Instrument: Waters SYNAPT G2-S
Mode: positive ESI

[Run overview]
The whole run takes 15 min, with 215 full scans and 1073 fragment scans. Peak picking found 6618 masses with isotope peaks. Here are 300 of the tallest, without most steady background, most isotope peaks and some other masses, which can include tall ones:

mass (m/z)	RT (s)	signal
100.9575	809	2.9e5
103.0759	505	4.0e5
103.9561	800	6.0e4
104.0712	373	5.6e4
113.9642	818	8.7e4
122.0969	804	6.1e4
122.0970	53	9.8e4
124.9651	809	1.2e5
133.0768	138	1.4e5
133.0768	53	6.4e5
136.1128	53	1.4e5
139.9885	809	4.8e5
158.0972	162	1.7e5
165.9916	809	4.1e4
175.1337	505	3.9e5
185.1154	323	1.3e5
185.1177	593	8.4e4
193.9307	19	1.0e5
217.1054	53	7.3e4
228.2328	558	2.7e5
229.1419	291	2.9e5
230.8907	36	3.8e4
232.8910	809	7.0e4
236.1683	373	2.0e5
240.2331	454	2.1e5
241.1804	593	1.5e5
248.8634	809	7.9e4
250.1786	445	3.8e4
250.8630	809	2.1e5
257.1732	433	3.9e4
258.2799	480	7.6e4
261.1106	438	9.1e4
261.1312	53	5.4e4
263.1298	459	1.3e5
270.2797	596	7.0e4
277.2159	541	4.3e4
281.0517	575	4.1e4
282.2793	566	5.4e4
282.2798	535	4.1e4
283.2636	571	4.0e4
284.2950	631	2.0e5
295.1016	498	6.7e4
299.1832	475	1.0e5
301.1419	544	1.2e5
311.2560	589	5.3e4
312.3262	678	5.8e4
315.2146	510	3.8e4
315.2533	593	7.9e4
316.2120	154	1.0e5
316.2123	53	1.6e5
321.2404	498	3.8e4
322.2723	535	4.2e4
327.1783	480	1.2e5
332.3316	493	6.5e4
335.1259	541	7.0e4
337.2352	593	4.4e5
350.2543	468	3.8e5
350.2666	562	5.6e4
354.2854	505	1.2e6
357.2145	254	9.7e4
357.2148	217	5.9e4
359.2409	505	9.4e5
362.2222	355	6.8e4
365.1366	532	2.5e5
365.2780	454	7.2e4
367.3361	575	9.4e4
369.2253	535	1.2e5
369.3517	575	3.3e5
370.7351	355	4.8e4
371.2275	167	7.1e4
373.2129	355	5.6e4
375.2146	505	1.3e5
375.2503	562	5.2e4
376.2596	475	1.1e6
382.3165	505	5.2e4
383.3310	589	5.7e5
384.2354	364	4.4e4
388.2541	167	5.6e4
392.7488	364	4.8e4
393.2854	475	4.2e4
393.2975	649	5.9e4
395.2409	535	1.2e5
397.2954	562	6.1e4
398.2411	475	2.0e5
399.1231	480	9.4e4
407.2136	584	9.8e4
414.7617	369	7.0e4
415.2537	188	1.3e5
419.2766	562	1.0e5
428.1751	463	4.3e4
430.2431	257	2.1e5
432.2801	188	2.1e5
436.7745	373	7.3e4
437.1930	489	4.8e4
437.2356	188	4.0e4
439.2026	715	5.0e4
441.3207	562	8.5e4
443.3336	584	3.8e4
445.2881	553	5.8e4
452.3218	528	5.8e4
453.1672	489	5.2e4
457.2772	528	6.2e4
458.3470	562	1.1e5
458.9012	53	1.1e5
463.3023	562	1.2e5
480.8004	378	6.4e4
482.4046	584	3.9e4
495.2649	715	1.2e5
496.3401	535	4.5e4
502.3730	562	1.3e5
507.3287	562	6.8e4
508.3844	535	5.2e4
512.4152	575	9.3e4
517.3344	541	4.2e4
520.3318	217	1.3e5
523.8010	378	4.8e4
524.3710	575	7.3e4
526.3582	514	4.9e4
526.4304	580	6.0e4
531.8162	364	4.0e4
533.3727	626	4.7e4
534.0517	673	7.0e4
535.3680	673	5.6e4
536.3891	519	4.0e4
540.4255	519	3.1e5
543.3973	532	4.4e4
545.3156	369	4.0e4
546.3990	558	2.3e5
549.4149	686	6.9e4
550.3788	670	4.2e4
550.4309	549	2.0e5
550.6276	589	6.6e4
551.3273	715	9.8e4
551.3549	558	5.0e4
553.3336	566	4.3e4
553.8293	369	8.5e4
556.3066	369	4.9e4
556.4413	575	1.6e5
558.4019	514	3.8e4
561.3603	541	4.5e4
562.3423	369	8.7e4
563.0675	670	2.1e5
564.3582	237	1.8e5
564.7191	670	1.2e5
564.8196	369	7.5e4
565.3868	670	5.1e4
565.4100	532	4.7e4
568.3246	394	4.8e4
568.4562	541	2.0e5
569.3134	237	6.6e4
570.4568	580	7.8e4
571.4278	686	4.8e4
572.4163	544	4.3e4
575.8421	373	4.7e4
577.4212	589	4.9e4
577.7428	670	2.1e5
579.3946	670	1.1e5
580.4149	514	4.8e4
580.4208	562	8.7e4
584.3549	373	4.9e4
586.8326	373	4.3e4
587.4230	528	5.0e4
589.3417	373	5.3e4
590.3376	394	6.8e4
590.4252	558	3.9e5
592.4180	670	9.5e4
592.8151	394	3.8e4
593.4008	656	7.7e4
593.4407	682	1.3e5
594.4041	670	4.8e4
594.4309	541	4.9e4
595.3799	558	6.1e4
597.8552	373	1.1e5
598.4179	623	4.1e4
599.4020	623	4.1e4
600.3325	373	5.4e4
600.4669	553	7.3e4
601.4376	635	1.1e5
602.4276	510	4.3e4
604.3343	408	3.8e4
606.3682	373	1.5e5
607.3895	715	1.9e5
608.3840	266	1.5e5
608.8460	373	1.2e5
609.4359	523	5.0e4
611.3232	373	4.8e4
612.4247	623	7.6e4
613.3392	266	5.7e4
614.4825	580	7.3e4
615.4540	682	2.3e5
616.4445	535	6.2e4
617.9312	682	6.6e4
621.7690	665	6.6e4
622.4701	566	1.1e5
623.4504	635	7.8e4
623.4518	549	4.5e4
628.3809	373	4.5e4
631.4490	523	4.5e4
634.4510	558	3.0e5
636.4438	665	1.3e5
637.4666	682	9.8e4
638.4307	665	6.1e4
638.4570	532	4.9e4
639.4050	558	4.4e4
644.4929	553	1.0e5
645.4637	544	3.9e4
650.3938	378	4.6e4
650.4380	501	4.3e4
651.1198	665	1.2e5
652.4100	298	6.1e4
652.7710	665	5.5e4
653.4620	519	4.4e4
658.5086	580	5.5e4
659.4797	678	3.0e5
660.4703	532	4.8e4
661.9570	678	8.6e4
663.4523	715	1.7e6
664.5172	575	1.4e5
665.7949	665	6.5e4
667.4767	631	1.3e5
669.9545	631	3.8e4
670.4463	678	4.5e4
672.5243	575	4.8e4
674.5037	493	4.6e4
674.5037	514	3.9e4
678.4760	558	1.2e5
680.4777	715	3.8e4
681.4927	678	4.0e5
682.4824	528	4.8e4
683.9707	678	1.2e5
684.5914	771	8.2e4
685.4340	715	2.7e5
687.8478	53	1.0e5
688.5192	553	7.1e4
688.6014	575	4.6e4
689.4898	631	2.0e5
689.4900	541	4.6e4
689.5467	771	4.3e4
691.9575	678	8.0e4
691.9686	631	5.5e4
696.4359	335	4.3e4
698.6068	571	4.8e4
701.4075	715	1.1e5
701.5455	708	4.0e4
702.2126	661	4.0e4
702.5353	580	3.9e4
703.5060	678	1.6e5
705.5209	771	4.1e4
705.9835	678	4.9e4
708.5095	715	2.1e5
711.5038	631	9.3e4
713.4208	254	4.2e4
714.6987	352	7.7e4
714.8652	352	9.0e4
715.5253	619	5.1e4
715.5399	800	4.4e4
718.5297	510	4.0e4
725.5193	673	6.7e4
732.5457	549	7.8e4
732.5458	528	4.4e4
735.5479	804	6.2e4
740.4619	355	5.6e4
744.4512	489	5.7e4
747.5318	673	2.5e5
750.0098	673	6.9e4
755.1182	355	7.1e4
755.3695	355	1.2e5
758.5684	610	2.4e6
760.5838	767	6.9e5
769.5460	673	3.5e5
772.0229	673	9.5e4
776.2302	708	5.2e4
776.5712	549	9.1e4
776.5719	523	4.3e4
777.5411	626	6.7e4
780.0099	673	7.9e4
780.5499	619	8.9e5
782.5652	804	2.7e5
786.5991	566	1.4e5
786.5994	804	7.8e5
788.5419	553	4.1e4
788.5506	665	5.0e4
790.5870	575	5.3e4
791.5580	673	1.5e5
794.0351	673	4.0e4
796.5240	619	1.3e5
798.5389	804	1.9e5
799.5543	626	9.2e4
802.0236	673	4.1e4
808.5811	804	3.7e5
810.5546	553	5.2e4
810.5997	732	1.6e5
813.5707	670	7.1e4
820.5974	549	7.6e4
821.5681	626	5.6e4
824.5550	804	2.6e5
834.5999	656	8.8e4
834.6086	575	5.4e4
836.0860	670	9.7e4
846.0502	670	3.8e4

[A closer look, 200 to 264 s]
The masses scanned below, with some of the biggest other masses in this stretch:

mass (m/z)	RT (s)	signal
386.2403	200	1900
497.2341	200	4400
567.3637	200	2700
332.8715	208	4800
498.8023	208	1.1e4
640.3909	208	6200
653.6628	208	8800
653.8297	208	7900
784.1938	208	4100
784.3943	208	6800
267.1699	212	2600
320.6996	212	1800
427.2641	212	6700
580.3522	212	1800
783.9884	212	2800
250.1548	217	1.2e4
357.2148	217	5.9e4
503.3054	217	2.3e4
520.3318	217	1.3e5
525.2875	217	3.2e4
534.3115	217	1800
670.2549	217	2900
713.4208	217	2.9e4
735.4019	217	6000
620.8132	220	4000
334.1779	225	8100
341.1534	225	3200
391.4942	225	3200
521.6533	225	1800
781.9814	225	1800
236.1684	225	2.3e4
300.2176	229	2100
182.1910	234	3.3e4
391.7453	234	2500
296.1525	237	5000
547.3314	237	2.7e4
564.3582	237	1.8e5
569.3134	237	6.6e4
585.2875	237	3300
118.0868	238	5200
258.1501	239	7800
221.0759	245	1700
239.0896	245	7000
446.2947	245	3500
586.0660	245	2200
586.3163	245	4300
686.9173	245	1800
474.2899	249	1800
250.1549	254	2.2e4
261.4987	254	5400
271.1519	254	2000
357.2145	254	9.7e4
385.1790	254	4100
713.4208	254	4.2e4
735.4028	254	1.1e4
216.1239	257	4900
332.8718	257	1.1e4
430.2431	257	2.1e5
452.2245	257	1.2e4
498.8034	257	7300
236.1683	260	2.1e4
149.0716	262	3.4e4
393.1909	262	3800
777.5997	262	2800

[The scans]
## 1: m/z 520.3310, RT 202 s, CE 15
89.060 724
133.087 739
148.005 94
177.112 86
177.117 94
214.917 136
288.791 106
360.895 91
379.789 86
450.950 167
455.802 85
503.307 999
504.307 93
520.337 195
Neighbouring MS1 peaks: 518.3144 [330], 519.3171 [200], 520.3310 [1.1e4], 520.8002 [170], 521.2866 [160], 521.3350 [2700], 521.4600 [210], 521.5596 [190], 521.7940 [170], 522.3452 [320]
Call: [M+NH4]+ of C22H46O12, probably undecaethylene glycol, OCCOCCOCCOCCOCCOCCOCCOCCOCCOCCOCCO. Class: Organooxygen compounds.
Fragment ions: m/z 89.060 C4H9O2+ (piece *CCOCCO) | m/z 133.087 C6H13O3+ (piece *CCOCCOCCO) | m/z 177.112 C8H17O4+ (piece *CCOCCOCCOCCO) | m/z 503.307 C22H47O12+ (loss of NH3) | m/z 520.337 precursor
Possible structures for C22H46O12 [M+NH4]+ (probability): undecaethylene glycol, OCCOCCOCCOCCOCCOCCOCCOCCOCCOCCOCCO: 83% | something else: 17%

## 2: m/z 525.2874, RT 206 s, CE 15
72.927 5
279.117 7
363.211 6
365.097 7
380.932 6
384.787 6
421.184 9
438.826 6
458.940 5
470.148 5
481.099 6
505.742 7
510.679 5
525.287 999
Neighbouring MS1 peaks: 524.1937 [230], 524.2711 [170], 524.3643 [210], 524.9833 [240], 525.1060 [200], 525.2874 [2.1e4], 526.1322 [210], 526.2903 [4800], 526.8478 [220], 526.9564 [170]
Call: Comes out with scan 1, and the two masses fit one molecule, C22H46O12, as [M+NH4]+ there and [M+Na]+ here. That would make the ion C22H46NaO12+.

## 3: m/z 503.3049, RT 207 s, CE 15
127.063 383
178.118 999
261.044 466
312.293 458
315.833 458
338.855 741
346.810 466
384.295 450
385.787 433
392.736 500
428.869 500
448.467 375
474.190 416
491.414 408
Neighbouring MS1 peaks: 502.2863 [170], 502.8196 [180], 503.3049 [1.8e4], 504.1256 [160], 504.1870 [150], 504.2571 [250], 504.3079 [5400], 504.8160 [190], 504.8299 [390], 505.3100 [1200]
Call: Appears at about the same time as scan 1, and together they fit one molecule, C22H46O12, as [M+NH4]+ there and [M+H]+ here. That would make the ion C22H47O12+.

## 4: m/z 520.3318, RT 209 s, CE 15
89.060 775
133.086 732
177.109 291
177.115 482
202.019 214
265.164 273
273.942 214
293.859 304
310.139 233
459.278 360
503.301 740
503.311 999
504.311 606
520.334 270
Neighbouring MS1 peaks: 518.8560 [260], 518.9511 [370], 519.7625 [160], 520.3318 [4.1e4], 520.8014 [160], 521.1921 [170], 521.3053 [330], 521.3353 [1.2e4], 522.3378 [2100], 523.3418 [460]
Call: Ion formula probably C22H50NO12+.

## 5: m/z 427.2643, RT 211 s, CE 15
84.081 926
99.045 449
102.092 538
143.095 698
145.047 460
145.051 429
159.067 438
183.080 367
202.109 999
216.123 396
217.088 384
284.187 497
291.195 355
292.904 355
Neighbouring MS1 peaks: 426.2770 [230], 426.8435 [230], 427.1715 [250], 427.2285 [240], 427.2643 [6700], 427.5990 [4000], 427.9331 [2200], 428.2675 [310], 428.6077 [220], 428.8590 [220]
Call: Reads as multiply charged ion. Another ion of the same compound would help confirm this. The spectrum may be mixed.

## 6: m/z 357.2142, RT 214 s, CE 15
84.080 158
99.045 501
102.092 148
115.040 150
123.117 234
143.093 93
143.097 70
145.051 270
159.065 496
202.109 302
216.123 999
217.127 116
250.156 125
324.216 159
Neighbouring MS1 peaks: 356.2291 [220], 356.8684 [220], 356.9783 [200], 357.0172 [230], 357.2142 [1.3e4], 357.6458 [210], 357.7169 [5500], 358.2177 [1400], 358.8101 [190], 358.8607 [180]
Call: Reads as magnesium adduct ion (MgC17H34N2O2Cl+).

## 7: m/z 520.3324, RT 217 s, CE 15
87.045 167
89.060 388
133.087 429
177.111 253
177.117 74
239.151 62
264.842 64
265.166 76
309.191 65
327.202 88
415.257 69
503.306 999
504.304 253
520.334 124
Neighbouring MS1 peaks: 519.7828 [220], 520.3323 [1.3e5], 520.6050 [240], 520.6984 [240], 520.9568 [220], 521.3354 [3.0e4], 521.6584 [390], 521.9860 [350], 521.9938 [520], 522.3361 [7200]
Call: The ion is C22H50NO12+. Class: Organooxygen compounds.
Fragment ions: m/z 87.045 C4H7O2+ | m/z 89.060 C4H9O2+ | m/z 133.087 C6H13O3+ | m/z 177.111 C8H17O4+ | m/z 239.151 C10H23O6+ | m/z 265.166 C12H25O6+ | m/z 327.202 C14H31O8+ | m/z 503.306 C22H47O12+ (loss of NH3) | m/z 504.304 C21H46NO12+ (loss of CH4) | m/z 520.334 precursor

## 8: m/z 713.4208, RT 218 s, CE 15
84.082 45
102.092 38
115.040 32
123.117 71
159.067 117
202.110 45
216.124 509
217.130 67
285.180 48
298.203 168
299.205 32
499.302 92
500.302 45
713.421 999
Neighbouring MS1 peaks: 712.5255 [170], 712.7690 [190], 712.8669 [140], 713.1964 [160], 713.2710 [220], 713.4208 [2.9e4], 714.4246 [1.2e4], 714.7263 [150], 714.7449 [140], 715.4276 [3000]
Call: Ion formula probably C36H61N2O12+.
Fragment ions: m/z 84.082 C5H10N+ | m/z 102.092 C5H12NO+ | m/z 115.040 C5H7O3+ | m/z 123.117 C9H15+ | m/z 159.067 C7H11O4+ | m/z 216.124 C10H18NO4+ | m/z 285.180 C14H25N2O4+ | m/z 298.203 C16H28NO4+ | m/z 499.302 C25H43N2O8+ | m/z 713.421 precursor

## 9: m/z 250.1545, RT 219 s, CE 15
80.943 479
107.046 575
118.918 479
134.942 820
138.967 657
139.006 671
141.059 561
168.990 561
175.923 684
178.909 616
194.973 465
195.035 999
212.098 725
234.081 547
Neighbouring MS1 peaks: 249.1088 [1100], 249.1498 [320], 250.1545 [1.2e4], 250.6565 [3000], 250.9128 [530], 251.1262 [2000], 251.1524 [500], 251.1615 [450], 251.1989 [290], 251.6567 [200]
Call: Formula: undetermined. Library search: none.

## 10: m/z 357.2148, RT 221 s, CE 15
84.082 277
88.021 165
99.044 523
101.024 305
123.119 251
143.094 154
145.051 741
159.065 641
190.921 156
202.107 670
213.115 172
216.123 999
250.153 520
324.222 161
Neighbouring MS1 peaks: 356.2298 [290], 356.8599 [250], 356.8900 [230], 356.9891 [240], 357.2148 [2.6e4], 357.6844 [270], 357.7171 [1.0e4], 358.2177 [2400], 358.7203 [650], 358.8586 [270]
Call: Formula: undetermined. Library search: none.

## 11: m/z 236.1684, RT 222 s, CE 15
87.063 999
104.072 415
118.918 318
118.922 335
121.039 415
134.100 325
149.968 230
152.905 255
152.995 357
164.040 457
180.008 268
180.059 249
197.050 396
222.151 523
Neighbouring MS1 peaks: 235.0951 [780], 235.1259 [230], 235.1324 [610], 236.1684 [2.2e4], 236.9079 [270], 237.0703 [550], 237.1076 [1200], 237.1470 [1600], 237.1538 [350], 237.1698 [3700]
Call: Formula: undetermined. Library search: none.

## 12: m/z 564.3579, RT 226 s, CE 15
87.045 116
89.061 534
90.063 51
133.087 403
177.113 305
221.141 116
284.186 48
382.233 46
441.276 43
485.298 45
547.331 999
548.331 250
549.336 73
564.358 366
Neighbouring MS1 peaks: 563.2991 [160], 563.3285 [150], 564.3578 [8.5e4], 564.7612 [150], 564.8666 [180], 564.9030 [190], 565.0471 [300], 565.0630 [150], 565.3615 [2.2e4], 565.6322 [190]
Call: [M+NH4]+ of C24H50O13: dodecaethylene glycol, OCCOCCOCCOCCOCCOCCOCCOCCOCCOCCOCCOCCO, or an isomer much like it. Class: Organooxygen compounds.
Fragment ions: m/z 87.045 C4H7O2+ | m/z 89.061 C4H9O2+ | m/z 133.087 C6H13O3+ | m/z 177.113 C8H17O4+ | m/z 221.141 C13H19NO2+• | m/z 284.186 C15H26NO4+ | m/z 485.298 C22H45O11+ | m/z 547.331 C24H51O13+ (loss of NH3) | m/z 564.358 precursor
Possible structures for C24H50O13 [M+NH4]+ (probability): dodecaethylene glycol, OCCOCCOCCOCCOCCOCCOCCOCCOCCOCCOCCOCCO: 46% | something else: 54%

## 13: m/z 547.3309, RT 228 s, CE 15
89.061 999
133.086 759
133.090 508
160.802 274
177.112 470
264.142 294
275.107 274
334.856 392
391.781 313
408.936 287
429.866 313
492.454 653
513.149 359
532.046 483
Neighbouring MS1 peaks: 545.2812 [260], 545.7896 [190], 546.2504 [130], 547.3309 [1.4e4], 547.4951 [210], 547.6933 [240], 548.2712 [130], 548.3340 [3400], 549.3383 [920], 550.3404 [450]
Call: Comes out with scan 12, and together they fit one molecule, C24H50O13, as [M+NH4]+ there and [M+H]+ here. So this ion is probably C24H51O13+.

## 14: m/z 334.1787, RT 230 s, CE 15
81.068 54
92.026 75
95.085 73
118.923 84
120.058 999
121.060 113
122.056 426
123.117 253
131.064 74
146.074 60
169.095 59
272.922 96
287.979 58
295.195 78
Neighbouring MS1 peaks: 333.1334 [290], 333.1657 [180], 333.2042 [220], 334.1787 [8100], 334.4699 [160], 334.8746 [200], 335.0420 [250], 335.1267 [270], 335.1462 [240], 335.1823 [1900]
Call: Ranked ion formulas (unconfirmed): C14H28N3O4S+ 0.13. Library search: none.

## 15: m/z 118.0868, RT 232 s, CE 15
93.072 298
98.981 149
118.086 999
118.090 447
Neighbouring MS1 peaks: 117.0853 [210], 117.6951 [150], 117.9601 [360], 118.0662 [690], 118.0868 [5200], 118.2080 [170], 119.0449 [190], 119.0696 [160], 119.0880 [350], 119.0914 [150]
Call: The ion is C5H12NO2+. This scan alone may not settle the call.

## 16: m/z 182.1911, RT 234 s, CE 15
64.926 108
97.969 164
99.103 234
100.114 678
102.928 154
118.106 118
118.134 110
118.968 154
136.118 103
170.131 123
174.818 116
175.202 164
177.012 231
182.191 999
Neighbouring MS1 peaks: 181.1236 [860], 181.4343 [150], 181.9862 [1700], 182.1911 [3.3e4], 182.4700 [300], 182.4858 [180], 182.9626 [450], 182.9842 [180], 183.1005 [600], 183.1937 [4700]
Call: Formula: undetermined. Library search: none.

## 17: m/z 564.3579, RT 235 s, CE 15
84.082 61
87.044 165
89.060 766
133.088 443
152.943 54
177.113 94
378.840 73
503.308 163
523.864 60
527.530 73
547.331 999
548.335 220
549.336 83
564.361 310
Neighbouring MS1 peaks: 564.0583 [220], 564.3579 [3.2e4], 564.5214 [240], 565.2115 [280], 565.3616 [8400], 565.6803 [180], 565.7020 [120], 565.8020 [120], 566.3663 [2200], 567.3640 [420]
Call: [M+NH4]+ of C24H50O13, probably dodecaethylene glycol, OCCOCCOCCOCCOCCOCCOCCOCCOCCOCCOCCOCCO. Class: Organooxygen compounds.
Fragment ions: m/z 87.044 C4H7O2+ | m/z 89.060 C4H9O2+ (piece *CCOCCO) | m/z 177.113 C8H17O4+ (piece *CCOCCOCCOCCO) | m/z 503.308 C22H47O12+ (piece *OCCOCCOCCOCCOCCOCCOCCOCCOCCOCCOCCO) | m/z 547.331 C24H51O13+ (loss of NH3) | m/z 564.361 precursor
Possible structures for C24H50O13 [M+NH4]+ (probability): dodecaethylene glycol, OCCOCCOCCOCCOCCOCCOCCOCCOCCOCCOCCOCCO: 81% | something else: 19%

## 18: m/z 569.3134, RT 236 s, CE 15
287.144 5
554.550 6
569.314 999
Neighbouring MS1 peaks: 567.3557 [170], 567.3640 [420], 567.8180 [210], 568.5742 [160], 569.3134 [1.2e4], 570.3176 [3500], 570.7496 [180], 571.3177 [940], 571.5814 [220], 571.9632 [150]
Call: Appears at about the same time as scan 12, and the two masses fit one molecule, C24H50O13, as [M+NH4]+ there and [M+Na]+ here. So this ion is probably C24H50NaO13+.

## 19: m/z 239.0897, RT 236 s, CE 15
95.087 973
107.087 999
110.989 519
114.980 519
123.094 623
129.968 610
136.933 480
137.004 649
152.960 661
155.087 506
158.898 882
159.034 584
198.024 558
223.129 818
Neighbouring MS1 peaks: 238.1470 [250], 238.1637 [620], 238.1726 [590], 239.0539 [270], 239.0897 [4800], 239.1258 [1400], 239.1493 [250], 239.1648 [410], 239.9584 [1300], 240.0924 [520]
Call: Formula: undetermined. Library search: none.

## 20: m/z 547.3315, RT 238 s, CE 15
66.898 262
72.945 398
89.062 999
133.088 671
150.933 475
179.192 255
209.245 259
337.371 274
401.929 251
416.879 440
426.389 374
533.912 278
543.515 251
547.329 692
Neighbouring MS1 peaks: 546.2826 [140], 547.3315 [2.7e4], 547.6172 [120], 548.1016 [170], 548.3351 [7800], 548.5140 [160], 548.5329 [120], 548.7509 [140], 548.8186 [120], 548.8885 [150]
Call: Comes out with scan 12, and together they fit one molecule, C24H50O13, as [M+NH4]+ there and [M+H]+ here. That would make the ion C24H51O13+.

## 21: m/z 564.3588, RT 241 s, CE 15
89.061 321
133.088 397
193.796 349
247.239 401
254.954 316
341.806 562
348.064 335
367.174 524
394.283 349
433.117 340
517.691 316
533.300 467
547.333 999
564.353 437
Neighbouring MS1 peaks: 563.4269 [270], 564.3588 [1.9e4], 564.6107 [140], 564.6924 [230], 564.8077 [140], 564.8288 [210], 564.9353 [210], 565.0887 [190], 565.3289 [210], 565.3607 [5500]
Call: The ion is C24H54NO13+. This scan alone may not settle the call. Some main peaks are unassigned, so the spectrum may be mixed.

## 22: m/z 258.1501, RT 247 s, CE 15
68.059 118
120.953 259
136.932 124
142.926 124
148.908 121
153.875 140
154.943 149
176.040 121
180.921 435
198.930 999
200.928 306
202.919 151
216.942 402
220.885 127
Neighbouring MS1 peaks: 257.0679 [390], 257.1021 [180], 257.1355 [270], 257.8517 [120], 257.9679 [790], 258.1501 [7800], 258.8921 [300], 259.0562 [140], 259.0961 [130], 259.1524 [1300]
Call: Formula: undetermined. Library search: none.

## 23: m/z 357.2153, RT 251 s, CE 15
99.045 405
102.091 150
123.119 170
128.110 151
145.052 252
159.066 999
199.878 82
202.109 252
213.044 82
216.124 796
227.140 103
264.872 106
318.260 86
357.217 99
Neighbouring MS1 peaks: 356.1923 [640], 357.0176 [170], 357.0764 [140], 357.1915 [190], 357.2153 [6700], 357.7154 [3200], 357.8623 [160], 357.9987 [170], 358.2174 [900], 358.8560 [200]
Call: Reads as multiply charged ion. Another ion of the same compound would help confirm this.

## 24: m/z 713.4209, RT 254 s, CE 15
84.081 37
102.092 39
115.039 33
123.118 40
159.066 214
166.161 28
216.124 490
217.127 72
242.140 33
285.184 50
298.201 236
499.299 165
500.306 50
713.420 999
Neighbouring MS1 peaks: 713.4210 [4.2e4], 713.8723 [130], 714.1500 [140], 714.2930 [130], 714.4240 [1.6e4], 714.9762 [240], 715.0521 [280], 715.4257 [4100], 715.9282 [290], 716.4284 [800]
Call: Ion formula probably C36H61N2O12+.
Fragment ions: m/z 84.081 C5H10N+ | m/z 102.092 C5H12NO+ | m/z 115.039 C5H7O3+ | m/z 123.118 C9H15+ | m/z 159.066 C7H11O4+ | m/z 216.124 C10H18NO4+ | m/z 242.140 C12H20NO4+ | m/z 285.184 C19H25O2+ | m/z 298.201 C16H28NO4+ | m/z 713.420 precursor

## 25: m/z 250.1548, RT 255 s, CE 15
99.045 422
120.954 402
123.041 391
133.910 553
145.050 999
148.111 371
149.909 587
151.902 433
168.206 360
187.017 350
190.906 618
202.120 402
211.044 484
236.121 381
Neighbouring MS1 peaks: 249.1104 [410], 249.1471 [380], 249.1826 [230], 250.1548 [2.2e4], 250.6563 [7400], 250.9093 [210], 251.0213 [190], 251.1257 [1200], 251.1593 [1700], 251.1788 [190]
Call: Formula: undetermined. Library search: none.

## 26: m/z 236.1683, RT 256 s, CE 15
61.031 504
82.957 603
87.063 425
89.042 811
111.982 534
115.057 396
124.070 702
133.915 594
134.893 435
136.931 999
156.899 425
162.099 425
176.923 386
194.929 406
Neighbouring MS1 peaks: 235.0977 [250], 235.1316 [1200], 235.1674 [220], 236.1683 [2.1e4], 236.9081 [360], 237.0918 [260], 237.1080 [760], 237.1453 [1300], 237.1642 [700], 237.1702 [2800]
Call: Formula: undetermined. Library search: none.

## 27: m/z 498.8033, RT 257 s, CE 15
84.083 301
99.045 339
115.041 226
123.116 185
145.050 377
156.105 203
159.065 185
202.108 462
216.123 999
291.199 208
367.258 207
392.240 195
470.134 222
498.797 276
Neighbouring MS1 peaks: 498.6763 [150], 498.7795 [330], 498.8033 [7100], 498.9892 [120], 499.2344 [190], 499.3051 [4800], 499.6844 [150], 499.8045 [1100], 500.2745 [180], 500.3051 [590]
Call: Formula: undetermined. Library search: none. The spectrum may be mixed.

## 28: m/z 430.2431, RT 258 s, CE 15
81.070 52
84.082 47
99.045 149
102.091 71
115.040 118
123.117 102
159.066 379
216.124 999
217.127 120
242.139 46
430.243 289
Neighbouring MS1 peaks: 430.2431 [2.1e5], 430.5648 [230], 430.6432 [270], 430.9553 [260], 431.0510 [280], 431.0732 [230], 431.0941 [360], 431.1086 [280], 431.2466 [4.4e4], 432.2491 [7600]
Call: [M+H]+ of C21H35NO8, probably COC(=O)CCC(=O)OCCN1C(C)(C)CC(OC(=O)CCC(=O)OC)CC1(C)C. Class: Carboxylic acids and derivatives.
Fragment ions: m/z 81.070 C6H9+ | m/z 84.082 C5H10N+ tetrahydropyridinium (piperidine type) | m/z 99.045 C5H7O2+ | m/z 102.091 C5H12NO+ | m/z 115.040 C5H7O3+ (piece *C(=O)CCC(=O)OC) | m/z 123.117 C9H15+ | m/z 159.066 C7H11O4+ (piece *CCOC(=O)CCC(=O)OC) | m/z 216.124 C10H18NO4+ | m/z 242.139 C12H20NO4+ | m/z 430.243 precursor
Possible structures for C21H35NO8 [M+H]+ (probability): COC(=O)CCC(=O)OCCN1C(C)(C)CC(OC(=O)CCC(=O)OC)CC1(C)C: 78% | something else: 22%

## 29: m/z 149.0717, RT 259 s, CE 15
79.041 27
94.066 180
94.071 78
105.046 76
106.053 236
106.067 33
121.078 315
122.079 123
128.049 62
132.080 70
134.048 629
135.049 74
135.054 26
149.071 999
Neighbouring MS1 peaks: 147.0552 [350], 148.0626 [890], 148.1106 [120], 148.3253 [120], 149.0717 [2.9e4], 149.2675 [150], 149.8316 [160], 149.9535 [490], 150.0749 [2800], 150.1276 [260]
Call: Ion formula probably C8H9N2O+. The call may need more than this one scan.
Fragment ions: m/z 94.066 C6H8N+ (loss of C2HNO) | m/z 105.046 C6H5N2+ (loss of C2H4O) | m/z 106.053 C6H6N2+• | m/z 134.048 C7H6N2O+• | m/z 149.071 precursor
Possible structures for C8H8N2O [M+H]+ (probability): 5-methyl-1,3-dihydrobenzimidazol-2-one, Cc1ccc2[nH]c(=O)[nH]c2c1: 31% | 4-methyl-1,3-dihydrobenzimidazol-2-one, Cc1cccc2[nH]c(=O)[nH]c12: 6% | something else: 63%

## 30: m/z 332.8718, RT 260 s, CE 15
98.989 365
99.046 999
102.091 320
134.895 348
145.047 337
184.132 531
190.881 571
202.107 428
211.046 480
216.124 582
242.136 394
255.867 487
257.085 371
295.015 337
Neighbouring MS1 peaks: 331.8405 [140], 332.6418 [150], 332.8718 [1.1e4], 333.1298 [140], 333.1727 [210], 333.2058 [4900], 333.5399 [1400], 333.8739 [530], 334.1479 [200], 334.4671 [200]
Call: Formula: undetermined. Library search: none.

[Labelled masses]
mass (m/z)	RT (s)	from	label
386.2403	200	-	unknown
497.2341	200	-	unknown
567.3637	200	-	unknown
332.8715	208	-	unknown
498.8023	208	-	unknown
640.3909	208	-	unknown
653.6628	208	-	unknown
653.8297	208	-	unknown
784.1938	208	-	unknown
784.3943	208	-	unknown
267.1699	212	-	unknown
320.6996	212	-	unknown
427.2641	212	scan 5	probably a multiply charged ion
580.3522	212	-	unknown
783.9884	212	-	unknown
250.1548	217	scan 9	unknown
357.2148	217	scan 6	probably a magnesium adduct ion
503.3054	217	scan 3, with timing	probably [M+H]+ of the molecule that gives 520.3318 (likely undecaethylene glycol), usually a lab contaminant
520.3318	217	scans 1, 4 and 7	likely undecaethylene glycol, C22H46O12 [M+NH4]+, usually a lab contaminant
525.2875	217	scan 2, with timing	probably [M+Na]+ of the molecule that gives 520.3318 (likely undecaethylene glycol), usually a lab contaminant
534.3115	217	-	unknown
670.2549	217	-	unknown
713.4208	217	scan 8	tentatively C36H61N2O12+
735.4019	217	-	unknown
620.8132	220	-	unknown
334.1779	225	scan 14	unknown
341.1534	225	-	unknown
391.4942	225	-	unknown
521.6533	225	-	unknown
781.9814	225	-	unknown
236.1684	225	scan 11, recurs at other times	unknown (perhaps background, or a peak's tail)
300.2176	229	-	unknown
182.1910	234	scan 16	unknown
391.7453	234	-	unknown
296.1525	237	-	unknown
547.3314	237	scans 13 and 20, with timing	probably [M+H]+ of the molecule that gives 564.3582 (dodecaethylene glycol or an isomer), usually a lab contaminant
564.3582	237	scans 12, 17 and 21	dodecaethylene glycol or an isomer, C24H50O13 [M+NH4]+, usually a lab contaminant
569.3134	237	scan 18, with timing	probably [M+Na]+ of the molecule that gives 564.3582 (dodecaethylene glycol or an isomer), usually a lab contaminant
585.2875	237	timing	probably [M+K]+ of the molecule that gives 564.3582 (dodecaethylene glycol or an isomer), usually a lab contaminant
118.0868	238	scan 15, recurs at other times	probably C5H12NO2+ (perhaps background, or a peak's tail)
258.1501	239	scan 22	unknown
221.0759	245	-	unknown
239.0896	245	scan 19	unknown
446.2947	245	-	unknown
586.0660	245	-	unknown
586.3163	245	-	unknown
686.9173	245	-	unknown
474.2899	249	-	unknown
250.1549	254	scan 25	unknown
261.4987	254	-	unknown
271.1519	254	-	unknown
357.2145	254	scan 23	probably a multiply charged ion
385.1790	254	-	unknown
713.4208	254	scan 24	tentatively C36H61N2O12+
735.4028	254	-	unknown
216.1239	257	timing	probably an in-source fragment of the molecule that gives 430.2431 (C21H35NO8), usually a lab contaminant
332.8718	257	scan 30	unknown
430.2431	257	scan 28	likely COC(=O)CCC(=O)OCCN1C(C)(C)CC(OC(=O)CCC(=O)OC)CC1(C)C, C21H35NO8 [M+H]+, usually a lab contaminant
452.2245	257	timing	probably [M+Na]+ of the molecule that gives 430.2431 (C21H35NO8), usually a lab contaminant
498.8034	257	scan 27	unknown
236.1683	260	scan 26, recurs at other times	unknown (perhaps background, or a peak's tail)
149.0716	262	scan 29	tentatively C8H9N2O+
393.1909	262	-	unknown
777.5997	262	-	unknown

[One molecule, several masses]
- At 217 s, 3 masses probably come from one molecule, likely undecaethylene glycol (C22H46O12), usually a lab contaminant: 520.3318 [M+NH4]+, 503.3054 [M+H]+ and 525.2875 [M+Na]+.
- At 237 s, 4 masses probably come from one molecule, dodecaethylene glycol or an isomer (C24H50O13), usually a lab contaminant: 564.3582 [M+NH4]+, 547.3314 [M+H]+, 569.3134 [M+Na]+ and 585.2875 [M+K]+.
- At 257 s, 3 masses probably come from one molecule, likely COC(=O)CCC(=O)OCCN1C(C)(C)CC(OC(=O)CCC(=O)OC)CC1(C)C (C21H35NO8), usually a lab contaminant: 430.2431 [M+H]+, 452.2245 [M+Na]+ and 216.1239 fragment.